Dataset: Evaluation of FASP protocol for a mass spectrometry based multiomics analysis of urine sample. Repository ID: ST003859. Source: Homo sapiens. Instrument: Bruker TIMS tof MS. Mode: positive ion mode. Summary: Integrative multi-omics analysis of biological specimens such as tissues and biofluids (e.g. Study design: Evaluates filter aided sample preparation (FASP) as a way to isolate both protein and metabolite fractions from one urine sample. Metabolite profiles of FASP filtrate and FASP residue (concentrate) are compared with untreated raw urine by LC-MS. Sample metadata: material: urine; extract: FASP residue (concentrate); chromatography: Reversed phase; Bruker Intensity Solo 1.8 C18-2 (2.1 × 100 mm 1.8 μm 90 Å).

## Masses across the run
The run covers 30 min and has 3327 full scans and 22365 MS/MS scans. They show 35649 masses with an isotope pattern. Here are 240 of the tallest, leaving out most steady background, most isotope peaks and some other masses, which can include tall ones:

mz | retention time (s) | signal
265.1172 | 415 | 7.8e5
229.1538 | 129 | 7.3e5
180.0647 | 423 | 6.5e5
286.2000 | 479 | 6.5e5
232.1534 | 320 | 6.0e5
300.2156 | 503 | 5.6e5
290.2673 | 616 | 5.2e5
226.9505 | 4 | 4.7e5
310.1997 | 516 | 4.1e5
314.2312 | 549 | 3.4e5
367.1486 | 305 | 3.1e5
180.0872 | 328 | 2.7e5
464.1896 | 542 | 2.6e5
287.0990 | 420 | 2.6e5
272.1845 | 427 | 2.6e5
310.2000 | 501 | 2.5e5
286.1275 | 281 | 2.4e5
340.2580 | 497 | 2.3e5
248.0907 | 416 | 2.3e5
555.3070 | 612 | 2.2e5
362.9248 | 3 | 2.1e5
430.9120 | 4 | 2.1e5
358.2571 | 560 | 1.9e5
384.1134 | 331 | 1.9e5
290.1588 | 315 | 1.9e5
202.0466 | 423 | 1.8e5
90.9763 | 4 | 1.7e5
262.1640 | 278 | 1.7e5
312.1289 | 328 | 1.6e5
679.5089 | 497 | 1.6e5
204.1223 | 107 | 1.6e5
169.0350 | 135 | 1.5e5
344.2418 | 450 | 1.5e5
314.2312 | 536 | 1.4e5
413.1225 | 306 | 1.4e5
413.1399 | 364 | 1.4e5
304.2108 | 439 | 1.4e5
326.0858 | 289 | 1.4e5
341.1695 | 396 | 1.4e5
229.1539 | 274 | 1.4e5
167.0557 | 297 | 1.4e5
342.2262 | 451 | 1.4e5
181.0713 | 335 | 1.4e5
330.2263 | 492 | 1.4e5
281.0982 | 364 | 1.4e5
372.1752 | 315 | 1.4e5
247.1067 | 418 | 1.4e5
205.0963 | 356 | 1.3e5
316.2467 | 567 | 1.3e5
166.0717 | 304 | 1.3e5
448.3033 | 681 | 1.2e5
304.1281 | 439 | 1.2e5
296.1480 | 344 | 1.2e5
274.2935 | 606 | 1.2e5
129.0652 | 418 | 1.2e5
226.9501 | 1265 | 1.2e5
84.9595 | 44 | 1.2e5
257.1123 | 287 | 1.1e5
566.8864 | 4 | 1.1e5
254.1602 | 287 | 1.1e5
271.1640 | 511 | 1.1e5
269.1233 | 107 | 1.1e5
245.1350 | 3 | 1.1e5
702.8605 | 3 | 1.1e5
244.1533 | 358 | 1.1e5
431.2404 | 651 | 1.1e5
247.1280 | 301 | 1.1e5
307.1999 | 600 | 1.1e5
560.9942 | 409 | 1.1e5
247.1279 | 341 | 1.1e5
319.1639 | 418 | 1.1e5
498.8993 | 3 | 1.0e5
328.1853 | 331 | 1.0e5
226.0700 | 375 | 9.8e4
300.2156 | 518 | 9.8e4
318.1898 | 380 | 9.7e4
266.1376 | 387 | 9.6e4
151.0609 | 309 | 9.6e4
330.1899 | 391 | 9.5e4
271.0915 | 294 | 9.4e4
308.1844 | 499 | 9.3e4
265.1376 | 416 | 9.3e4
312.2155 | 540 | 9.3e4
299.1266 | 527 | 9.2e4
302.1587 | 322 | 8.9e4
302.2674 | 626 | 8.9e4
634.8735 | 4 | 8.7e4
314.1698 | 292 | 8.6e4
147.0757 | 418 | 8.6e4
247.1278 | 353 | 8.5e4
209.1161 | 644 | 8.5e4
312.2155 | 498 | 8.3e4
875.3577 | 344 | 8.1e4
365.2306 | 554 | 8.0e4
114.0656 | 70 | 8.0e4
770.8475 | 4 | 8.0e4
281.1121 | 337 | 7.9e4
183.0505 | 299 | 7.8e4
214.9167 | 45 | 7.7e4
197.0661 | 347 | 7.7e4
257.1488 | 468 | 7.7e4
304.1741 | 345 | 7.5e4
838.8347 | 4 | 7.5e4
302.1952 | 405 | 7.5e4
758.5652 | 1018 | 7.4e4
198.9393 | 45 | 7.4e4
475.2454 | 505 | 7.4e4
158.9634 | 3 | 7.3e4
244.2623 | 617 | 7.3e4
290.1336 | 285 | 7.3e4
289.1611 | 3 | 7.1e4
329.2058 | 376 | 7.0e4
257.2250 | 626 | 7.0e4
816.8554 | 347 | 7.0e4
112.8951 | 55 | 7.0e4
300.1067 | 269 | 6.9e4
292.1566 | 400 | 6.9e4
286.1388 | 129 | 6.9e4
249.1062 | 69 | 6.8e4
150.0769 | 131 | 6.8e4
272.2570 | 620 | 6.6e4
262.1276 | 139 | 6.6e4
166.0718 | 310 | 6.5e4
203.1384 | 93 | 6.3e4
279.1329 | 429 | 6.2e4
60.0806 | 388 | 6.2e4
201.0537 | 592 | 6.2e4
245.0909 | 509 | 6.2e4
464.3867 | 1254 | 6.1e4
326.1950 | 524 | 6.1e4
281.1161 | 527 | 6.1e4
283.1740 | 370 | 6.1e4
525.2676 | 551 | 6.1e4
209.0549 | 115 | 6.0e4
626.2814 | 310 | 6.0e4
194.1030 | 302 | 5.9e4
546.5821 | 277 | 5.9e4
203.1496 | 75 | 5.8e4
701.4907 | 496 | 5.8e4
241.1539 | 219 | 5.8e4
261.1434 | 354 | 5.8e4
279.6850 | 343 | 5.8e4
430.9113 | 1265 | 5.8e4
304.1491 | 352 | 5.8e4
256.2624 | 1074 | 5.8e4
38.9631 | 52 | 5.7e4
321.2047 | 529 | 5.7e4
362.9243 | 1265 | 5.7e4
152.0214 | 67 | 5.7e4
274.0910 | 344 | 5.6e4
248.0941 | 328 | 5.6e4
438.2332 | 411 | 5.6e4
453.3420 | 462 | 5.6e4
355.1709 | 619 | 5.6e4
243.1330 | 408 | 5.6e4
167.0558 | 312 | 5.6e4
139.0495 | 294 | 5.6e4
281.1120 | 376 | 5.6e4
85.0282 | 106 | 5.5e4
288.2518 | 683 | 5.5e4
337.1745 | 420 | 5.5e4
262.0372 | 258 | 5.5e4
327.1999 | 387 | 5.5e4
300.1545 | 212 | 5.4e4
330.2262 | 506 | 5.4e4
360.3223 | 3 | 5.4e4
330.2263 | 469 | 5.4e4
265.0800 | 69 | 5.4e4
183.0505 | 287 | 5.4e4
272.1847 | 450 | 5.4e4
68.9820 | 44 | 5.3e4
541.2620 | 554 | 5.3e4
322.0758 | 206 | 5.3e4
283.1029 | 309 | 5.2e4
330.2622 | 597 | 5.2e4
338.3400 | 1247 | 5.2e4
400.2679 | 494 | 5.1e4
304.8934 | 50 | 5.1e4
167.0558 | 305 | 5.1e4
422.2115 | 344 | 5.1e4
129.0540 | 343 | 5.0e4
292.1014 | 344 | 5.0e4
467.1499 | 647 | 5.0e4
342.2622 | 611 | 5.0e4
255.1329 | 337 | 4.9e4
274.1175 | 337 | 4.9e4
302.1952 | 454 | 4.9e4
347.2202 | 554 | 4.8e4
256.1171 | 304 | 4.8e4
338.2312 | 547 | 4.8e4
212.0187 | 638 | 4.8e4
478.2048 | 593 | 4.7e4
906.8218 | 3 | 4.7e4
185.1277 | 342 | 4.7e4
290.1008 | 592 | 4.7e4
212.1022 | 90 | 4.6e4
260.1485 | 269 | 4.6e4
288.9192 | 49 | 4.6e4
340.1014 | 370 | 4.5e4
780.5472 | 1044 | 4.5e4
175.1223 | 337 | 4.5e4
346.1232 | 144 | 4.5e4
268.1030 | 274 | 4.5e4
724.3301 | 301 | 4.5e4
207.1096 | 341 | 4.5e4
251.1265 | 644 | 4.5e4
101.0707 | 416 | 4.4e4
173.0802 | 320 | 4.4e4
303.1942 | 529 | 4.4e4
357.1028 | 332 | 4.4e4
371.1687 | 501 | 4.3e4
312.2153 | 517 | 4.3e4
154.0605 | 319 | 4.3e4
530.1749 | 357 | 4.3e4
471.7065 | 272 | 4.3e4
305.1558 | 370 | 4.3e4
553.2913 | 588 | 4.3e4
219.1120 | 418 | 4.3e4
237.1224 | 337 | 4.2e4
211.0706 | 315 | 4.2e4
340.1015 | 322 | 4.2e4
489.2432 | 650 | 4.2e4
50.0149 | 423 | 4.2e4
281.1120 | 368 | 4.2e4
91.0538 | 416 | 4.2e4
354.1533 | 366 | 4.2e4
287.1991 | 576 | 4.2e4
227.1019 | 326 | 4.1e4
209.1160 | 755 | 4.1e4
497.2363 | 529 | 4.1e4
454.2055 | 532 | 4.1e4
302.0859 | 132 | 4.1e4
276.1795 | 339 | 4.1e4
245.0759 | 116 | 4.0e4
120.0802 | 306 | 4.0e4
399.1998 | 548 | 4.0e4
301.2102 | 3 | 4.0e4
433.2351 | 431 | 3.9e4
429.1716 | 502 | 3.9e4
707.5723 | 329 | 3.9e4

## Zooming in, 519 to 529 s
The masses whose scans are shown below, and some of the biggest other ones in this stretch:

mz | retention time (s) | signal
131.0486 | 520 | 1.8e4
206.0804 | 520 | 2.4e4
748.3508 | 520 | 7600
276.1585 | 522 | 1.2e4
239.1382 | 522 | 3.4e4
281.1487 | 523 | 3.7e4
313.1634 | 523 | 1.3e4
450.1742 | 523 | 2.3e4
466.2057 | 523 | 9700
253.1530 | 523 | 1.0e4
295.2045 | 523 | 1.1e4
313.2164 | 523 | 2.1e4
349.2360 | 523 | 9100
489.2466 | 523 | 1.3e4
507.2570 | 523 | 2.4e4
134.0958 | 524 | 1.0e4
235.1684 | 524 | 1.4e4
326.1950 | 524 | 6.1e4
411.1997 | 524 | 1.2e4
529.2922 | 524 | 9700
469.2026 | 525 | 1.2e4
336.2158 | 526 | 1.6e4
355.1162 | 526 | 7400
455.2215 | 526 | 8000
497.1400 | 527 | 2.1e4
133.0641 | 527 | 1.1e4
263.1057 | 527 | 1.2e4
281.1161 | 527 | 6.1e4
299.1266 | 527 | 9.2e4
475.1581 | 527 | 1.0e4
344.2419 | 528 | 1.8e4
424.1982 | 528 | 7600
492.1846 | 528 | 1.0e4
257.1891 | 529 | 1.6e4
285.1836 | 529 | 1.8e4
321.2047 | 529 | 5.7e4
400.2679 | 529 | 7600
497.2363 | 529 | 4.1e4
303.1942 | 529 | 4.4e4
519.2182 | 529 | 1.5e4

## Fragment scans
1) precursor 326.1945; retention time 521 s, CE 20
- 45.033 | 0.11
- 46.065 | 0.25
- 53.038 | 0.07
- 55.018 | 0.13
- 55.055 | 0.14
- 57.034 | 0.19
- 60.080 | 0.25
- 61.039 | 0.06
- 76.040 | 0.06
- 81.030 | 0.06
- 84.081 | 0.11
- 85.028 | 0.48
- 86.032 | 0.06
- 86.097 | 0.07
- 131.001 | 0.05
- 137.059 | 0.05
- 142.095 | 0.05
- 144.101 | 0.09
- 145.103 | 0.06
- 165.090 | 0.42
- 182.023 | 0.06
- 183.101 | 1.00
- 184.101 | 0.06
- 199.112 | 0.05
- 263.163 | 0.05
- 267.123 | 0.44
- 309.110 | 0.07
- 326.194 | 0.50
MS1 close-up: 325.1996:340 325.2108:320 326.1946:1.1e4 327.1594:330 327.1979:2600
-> [M+H]+ of CAR 10:3;O, C17H27NO5 (rule-based lipid annotation). Only the carbons, unsaturation and extra oxygens of the chain are known.
Assigned peaks:
45.033 C2H5O+
46.065 C2H8N+
53.038 C4H5+
55.018 C3H3O+
55.055 C4H7+
57.034 C3H5O+
60.080 C3H10N+
76.040 C2H6NO2+
85.028 C4H5O2+
86.097 C5H12N+
137.059 C8H9O2+ (C9H19NO3 lost)
144.101 C7H14NO2+ (C10H14O3 lost)
165.090 C10H13O2+ (C7H15NO3 lost)
183.101 C10H15O3+ (C7H13NO2 lost)
199.112 C14H15O+
263.163 C16H23O3+ (CH5NO2 lost)
326.194 precursor

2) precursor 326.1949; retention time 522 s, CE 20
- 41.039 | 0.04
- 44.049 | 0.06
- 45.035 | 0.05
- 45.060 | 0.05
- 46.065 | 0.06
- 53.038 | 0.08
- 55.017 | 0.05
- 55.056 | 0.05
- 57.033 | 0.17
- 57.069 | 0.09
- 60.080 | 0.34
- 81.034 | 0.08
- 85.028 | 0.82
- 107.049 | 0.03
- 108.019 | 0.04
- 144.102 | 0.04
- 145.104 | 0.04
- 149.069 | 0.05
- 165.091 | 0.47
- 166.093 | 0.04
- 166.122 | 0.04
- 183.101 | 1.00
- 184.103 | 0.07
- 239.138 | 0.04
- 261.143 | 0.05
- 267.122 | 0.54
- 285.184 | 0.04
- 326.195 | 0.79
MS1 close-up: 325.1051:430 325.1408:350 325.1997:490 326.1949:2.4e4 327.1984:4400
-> Lipid: CAR 10:3;O (C17H27NO5, [M+H]+).
Assigned peaks:
41.039 C3H5+
44.049 C2H6N+
46.065 C2H8N+
53.038 C4H5+
55.017 C3H3O+
57.033 C3H5O+
57.069 C4H9+
60.080 C3H10N+
81.034 C5H5O+
85.028 C4H5O2+
165.091 C10H13O2+ (C7H15NO3 lost)
183.101 C10H15O3+ (C7H13NO2 lost)
267.122 C14H19O5+ (C3H9N lost)
326.195 precursor

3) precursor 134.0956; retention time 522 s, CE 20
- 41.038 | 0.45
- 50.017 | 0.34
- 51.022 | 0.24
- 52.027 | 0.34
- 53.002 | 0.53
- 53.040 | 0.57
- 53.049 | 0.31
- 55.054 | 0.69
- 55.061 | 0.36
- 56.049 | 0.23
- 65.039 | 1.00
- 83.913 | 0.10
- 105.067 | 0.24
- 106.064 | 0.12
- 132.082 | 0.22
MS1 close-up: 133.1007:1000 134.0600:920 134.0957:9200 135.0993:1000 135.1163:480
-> Tentative composition C9H12N+. May be an in-source fragment.

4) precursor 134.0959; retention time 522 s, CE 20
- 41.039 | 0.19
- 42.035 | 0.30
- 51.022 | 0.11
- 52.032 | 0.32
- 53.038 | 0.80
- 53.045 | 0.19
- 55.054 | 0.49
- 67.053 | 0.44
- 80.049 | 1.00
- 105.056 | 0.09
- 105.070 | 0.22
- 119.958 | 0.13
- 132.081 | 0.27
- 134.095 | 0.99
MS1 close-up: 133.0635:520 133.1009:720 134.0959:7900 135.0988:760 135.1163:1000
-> Tentative composition C9H12N+. May be an in-source fragment.
Assigned peaks:
41.039 C3H5+ (C6H7N lost)
51.022 C4H3+ (C5H9N lost)
53.038 C4H5+ (C5H7N lost)
55.054 C4H7+ (C5H5N lost)
67.053 C5H7+ (C4H5N lost)
80.049 C5H6N+ (C4H6 lost)
105.070 C8H9+ (CH3N lost)
134.095 precursor

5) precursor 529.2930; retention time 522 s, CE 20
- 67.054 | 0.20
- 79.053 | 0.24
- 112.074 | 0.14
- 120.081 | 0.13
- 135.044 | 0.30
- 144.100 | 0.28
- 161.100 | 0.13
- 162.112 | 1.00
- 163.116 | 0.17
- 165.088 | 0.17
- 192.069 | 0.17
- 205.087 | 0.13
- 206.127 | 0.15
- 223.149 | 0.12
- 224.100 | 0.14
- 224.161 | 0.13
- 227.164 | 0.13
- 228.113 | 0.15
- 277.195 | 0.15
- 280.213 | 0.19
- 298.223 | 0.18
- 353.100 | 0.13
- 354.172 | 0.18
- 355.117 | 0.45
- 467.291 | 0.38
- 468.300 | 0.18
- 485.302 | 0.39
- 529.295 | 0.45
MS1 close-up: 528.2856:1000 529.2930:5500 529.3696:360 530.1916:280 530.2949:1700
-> Low-mass fragments fit 162.112 C7H16NO3+, 120.081 C8H10N+, 67.054 C5H7+. No confident formula. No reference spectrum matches.

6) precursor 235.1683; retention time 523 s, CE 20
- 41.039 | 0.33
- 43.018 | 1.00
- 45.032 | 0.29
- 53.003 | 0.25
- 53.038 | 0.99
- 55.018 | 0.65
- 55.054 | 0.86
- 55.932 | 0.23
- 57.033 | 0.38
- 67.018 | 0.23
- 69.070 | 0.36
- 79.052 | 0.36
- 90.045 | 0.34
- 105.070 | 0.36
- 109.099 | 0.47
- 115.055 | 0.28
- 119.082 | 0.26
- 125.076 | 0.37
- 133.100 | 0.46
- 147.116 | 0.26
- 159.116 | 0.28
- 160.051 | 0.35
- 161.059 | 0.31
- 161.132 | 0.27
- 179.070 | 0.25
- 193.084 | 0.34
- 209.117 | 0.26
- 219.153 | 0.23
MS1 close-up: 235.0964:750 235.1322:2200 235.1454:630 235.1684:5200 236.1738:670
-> Composition C15H23O2+; not identified further.
Assigned peaks:
41.039 C3H5+ (C12H18O2 lost)
43.018 C2H3O+ (C13H20O lost)
45.032 C2H5O+ (C13H18O lost)
53.003 C3HO+ (C12H22O lost)
53.038 C4H5+ (C11H18O2 lost)
55.018 C3H3O+ (C12H20O lost)
55.054 C4H7+ (C11H16O2 lost)
57.033 C3H5O+ (C12H18O lost)
67.018 C4H3O+ (C11H20O lost)
69.070 C5H9+ (C10H14O2 lost)
105.070 C8H9+ (C7H14O2 lost)
115.055 C9H7+
133.100 C10H13+ (C5H10O2 lost)
147.116 C11H15+ (C4H8O2 lost)
159.116 C12H15+ (C3H8O2 lost)
161.132 C12H17+ (C3H6O2 lost)

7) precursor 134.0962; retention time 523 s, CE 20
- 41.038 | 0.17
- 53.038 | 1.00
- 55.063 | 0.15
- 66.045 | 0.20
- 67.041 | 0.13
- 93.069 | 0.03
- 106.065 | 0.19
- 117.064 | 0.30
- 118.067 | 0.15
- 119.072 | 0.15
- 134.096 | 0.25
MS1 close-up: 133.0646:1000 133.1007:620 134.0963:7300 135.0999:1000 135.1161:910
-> Tentative composition C9H12N+. A better scan would help confirm this.
Structure candidates for C9H11N [M+H]+, most likely first:
Tetrahydroisoquinoline, c1ccc2c(c1)CCNC2 0.28
none of these 0.72
Assigned peaks:
41.038 C3H5+ (C6H7N lost)
53.038 C4H5+ (C5H7N lost)
106.065 C7H8N+ (C2H4 lost)
119.072 C8H9N+•
134.096 precursor

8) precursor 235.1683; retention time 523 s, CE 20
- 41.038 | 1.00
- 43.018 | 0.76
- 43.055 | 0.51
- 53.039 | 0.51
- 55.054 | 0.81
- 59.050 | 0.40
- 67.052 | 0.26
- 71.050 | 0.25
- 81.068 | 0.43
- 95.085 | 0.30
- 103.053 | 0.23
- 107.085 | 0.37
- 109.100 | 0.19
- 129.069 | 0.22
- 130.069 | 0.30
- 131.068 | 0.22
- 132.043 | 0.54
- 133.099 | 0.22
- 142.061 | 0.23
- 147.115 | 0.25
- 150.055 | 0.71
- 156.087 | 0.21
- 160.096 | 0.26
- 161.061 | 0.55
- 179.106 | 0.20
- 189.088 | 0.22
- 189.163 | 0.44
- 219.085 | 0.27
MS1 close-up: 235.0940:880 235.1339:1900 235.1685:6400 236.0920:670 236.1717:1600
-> Composition C15H23O2+; not identified further.

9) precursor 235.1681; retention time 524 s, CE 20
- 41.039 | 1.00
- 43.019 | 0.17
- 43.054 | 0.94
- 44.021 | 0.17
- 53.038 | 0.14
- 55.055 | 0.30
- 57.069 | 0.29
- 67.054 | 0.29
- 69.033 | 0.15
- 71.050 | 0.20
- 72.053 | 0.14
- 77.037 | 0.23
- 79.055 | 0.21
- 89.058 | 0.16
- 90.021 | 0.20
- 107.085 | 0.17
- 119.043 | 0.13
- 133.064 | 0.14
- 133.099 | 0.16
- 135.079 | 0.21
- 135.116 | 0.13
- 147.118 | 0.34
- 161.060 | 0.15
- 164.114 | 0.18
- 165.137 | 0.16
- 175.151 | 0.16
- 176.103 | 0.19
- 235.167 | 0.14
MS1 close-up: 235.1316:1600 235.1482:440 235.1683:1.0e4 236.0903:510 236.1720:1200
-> Composition C15H23O2+; not identified further.
Assigned peaks:
41.039 C3H5+ (C12H18O2 lost)
43.054 C3H7+ (C12H16O2 lost)
53.038 C4H5+ (C11H18O2 lost)
55.055 C4H7+ (C11H16O2 lost)
57.069 C4H9+ (C11H14O2 lost)
67.054 C5H7+ (C10H16O2 lost)
69.033 C4H5O+ (C11H18O lost)
71.050 C4H7O+ (C11H16O lost)
107.085 C8H11+ (C7H12O2 lost)
133.064 C9H9O+ (C6H14O lost)
135.116 C10H15+ (C5H8O2 lost)
235.167 precursor

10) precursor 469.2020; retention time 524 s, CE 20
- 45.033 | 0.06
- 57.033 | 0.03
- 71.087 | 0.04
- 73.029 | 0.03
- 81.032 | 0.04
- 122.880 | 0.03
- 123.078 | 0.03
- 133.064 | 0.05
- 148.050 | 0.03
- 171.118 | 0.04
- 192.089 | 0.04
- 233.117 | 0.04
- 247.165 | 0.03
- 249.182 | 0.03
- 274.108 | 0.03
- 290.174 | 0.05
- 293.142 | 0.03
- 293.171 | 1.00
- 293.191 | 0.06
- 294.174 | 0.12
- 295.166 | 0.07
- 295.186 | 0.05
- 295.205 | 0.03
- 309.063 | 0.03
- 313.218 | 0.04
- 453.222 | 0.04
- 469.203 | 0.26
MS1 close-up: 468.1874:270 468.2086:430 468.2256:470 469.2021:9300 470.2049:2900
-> Tentative composition C21H34NaO10+.
Assigned peaks:
45.033 C2H5O+
133.064 C9H9O+
293.171 C15H26NaO4+ (C6H8O6 lost)
295.186 C15H28NaO4+ (C6H6O6 lost)
469.203 precursor

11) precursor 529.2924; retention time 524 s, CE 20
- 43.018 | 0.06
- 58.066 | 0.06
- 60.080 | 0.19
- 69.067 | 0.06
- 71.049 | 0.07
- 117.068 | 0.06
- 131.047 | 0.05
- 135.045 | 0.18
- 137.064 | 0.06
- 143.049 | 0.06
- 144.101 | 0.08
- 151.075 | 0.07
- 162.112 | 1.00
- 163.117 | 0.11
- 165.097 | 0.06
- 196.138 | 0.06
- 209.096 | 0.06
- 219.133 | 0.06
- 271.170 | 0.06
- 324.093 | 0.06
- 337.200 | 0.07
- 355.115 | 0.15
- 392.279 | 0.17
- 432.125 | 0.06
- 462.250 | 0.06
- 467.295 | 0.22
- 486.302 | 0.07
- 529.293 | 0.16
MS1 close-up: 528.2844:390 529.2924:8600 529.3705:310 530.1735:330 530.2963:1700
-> Low-mass fragments fit 162.112 C7H16NO3+, 151.075 C9H11O2+, 144.101 C7H14NO2+, 71.049 C4H7O+, 60.080 C3H10N+, 58.066 C3H8N+, 43.018 C2H3O+. No confident formula. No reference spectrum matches.

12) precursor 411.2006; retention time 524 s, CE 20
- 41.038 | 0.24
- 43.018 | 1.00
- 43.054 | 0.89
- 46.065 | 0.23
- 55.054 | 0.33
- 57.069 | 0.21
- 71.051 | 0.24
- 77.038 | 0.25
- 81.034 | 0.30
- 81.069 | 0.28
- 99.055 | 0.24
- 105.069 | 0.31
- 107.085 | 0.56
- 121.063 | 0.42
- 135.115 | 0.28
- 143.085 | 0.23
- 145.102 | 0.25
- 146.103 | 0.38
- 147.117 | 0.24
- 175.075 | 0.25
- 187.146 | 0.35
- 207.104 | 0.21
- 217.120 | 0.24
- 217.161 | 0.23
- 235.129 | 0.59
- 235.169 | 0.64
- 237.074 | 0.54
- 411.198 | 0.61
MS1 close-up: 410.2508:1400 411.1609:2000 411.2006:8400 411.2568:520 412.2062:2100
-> Mass differences fit C6H8O6 to 235.169. Low-mass fragments fit 143.085 C11H11+, 107.085 C8H11+, 99.055 C4H7N2O+, 81.034 C5H5O+, 57.069 C4H9+, 55.054 C4H7+, 46.065 C2H8N+, 43.054 C3H7+, 43.018 C2H3O+, 41.038 C3H5+. No confident formula. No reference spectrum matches.

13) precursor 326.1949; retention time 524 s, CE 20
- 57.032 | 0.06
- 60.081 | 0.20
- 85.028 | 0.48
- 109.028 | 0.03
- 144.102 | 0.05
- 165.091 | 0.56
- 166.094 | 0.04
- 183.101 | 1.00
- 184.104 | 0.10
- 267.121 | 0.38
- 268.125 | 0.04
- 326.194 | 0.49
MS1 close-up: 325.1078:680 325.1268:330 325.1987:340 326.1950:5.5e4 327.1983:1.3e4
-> [M+H]+ of CAR 10:3;O, C17H27NO5 (rule-based lipid annotation).
Assigned peaks:
57.032 C3H5O+
60.081 C3H10N+
85.028 C4H5O2+
144.102 C7H14NO2+ (C10H14O3 lost)
165.091 C10H13O2+ (C7H15NO3 lost)
183.101 C10H15O3+ (C7H13NO2 lost)
267.121 C14H19O5+ (C3H9N lost)
326.194 precursor

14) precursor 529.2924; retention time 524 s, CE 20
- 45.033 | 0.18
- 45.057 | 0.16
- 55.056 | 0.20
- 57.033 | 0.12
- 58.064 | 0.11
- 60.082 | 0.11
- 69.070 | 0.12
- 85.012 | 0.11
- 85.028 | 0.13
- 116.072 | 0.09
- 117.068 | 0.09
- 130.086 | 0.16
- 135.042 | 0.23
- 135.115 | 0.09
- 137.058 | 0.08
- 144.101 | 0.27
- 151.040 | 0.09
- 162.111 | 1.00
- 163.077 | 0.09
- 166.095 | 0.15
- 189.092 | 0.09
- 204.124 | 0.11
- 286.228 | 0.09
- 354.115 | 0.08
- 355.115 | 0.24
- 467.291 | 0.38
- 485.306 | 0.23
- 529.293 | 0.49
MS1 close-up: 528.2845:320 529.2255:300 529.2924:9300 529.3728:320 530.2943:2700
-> Low-mass fragments fit 144.101 C7H14NO2+, 130.086 C6H12NO2+, 85.028 C4H5O2+, 57.033 C3H5O+, 45.033 C2H5O+. No confident formula. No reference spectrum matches.

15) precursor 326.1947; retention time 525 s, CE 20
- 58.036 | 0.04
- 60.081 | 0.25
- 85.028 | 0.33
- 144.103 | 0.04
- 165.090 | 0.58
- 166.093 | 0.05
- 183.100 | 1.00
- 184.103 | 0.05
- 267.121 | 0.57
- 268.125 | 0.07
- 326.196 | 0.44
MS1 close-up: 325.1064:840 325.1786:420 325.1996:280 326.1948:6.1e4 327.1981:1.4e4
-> Ion C17H28NO5+, likely [M+H]+ of C17H27NO5; structure open.
Assigned peaks:
60.081 C3H10N+
85.028 C4H5O2+
165.090 C10H13O2+ (C7H15NO3 lost)
183.100 C10H15O3+ (C7H13NO2 lost)
267.121 C14H19O5+ (C3H9N lost)
326.196 precursor

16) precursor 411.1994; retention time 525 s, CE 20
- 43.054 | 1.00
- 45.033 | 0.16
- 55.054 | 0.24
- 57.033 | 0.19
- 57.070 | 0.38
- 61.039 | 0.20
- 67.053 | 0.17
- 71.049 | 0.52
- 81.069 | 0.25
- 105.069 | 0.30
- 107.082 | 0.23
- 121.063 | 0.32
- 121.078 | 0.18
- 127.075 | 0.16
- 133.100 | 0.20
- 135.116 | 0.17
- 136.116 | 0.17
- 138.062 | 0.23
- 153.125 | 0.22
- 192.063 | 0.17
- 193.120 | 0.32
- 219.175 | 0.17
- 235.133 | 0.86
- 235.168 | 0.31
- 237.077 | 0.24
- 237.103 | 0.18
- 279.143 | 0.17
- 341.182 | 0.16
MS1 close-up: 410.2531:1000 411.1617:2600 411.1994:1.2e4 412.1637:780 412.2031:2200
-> Tentative composition C21H31O8+.
Assigned peaks:
43.054 C3H7+
45.033 C2H5O+
55.054 C4H7+
57.033 C3H5O+
57.070 C4H9+
71.049 C4H7O+
81.069 C6H9+
105.069 C8H9+
127.075 C7H11O2+
133.100 C10H13+
135.116 C10H15+
235.133 C14H19O3+ (C7H12O5 lost)
235.168 C15H23O2+ (C6H8O6 lost)
279.143 C12H23O7+ (C9H8O lost)

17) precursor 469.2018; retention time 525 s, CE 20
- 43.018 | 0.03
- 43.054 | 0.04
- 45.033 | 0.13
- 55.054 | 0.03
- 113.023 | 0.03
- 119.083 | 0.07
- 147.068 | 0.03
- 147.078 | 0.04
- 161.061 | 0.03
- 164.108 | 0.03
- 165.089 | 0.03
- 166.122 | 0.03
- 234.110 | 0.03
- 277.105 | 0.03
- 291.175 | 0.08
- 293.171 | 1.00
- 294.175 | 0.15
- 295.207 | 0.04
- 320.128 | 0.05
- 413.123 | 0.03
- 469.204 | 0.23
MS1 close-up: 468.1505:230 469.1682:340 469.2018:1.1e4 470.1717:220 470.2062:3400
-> Tentative composition C21H34NaO10+.
Assigned peaks:
45.033 C2H5O+
147.078 C8H12NaO+
293.171 C15H26NaO4+ (C6H8O6 lost)
469.204 precursor

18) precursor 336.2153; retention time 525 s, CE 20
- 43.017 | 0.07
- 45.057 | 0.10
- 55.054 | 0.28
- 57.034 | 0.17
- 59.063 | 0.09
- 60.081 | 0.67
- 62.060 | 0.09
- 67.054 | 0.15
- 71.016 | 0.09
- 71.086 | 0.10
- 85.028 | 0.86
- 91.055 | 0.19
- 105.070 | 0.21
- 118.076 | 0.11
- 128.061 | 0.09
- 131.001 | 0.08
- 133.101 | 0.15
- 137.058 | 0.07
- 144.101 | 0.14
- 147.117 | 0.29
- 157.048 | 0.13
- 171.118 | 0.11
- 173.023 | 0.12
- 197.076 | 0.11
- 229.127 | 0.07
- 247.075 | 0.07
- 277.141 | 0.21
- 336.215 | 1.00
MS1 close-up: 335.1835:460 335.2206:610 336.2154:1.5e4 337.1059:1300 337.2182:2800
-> Tentative composition C19H30NO4+.
Assigned peaks:
43.017 C2H3O+
55.054 C4H7+
57.034 C3H5O+
60.081 C3H10N+
62.060 C2H8NO+
67.054 C5H7+
71.086 C5H11+
85.028 C4H5O2+
105.070 C8H9+
128.061 C10H8+•
133.101 C10H13+
144.101 C7H14NO2+ (C12H16O2 lost)
157.048 C7H9O4+ (C12H21N lost)
336.215 precursor

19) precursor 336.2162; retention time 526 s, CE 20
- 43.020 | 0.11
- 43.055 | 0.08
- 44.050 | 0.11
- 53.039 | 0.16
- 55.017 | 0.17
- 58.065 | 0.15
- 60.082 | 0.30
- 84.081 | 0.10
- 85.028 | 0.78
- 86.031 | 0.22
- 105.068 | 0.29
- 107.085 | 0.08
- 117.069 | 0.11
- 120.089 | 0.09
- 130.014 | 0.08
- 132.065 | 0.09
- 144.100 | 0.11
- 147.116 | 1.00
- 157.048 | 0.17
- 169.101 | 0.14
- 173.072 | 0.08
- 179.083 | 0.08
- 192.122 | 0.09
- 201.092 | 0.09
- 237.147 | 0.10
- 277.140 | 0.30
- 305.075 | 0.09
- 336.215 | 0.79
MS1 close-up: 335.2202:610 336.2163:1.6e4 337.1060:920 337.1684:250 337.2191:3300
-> Tentative composition C19H30NO4+. A better scan would help confirm this.
Assigned peaks:
43.055 C3H7+
44.050 C2H6N+
53.039 C4H5+
55.017 C3H3O+
58.065 C3H8N+
84.081 C5H10N+
85.028 C4H5O2+
107.085 C8H11+
117.069 C9H9+
130.014 C4H4NO4+
132.065 C5H10NO3+
147.116 C11H15+ (C8H15NO4 lost)
169.101 C13H13+
192.122 C8H18NO4+ (C11H12 lost)
336.215 precursor

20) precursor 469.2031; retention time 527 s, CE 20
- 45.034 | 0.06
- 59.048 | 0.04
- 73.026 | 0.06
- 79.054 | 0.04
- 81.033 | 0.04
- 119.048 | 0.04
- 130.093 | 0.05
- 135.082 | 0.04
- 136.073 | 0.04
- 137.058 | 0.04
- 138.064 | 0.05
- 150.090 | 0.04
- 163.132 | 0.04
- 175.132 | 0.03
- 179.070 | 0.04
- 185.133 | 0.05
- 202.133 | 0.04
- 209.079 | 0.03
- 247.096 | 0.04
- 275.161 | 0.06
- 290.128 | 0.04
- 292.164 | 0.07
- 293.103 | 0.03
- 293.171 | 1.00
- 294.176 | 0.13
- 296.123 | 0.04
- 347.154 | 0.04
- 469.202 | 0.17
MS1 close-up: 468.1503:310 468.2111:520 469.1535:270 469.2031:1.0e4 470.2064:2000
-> Tentative composition C21H34NaO10+.
Assigned peaks:
45.034 C2H5O+
59.048 C3H7O+
81.033 C5H5O+
163.132 C8H19O3+
179.070 C10H11O3+
185.133 C14H17+
247.096 C14H15O4+
275.161 C15H24NaO3+ (C6H10O7 lost)
293.171 C15H26NaO4+ (C6H8O6 lost)
469.202 precursor

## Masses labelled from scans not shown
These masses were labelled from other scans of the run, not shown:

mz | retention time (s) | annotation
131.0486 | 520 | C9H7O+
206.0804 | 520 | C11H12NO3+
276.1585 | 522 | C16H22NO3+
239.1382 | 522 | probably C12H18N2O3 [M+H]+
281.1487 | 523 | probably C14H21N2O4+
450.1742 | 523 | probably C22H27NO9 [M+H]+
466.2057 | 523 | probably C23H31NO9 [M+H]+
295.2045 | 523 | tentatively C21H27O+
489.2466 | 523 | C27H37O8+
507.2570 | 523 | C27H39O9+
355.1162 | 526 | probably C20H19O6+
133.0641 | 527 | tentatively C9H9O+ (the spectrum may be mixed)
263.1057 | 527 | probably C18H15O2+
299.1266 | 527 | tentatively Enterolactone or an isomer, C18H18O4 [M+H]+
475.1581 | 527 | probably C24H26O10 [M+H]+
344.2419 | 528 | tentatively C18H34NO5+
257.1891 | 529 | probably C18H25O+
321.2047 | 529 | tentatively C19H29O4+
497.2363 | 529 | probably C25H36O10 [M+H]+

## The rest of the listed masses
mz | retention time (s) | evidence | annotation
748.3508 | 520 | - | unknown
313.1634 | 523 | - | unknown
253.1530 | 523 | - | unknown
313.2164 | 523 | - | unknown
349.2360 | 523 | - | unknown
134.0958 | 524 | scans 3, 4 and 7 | tentatively C9H12N+
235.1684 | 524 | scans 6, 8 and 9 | C15H23O2+
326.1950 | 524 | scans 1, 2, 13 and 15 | CAR 10:3;O, C17H27NO5 [M+H]+
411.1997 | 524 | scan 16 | tentatively C21H31O8+
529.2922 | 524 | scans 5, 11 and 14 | unknown
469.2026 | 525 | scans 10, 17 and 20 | tentatively C21H34NaO10+
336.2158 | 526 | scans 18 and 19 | tentatively C19H30NO4+
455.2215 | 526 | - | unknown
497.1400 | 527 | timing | probably [M+Na]+ of the molecule that gives 475.1581 (C24H26O10)
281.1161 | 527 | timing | probably [M+H-H2O]+ of the molecule that gives 299.1266 (tentatively Enterolactone or an isomer)
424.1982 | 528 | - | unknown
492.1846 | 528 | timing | probably [M+NH4]+ of the molecule that gives 475.1581 (C24H26O10)
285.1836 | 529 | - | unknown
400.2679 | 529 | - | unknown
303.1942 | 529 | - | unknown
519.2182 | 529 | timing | probably [M+Na]+ of the molecule that gives 497.2363 (C25H36O10)

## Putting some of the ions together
- At 527 s, 2 masses probably come from one molecule, tentatively Enterolactone or an isomer (C18H18O4): 299.1266 [M+H]+ and 281.1161 [M+H-H2O]+.
- At 527 s, 3 masses probably come from one molecule, C24H26O10: 475.1581 [M+H]+, 497.1400 [M+Na]+ and 492.1846 [M+NH4]+.
- At 529 s, 2 masses probably come from one molecule, C25H36O10: 497.2363 [M+H]+ and 519.2182 [M+Na]+.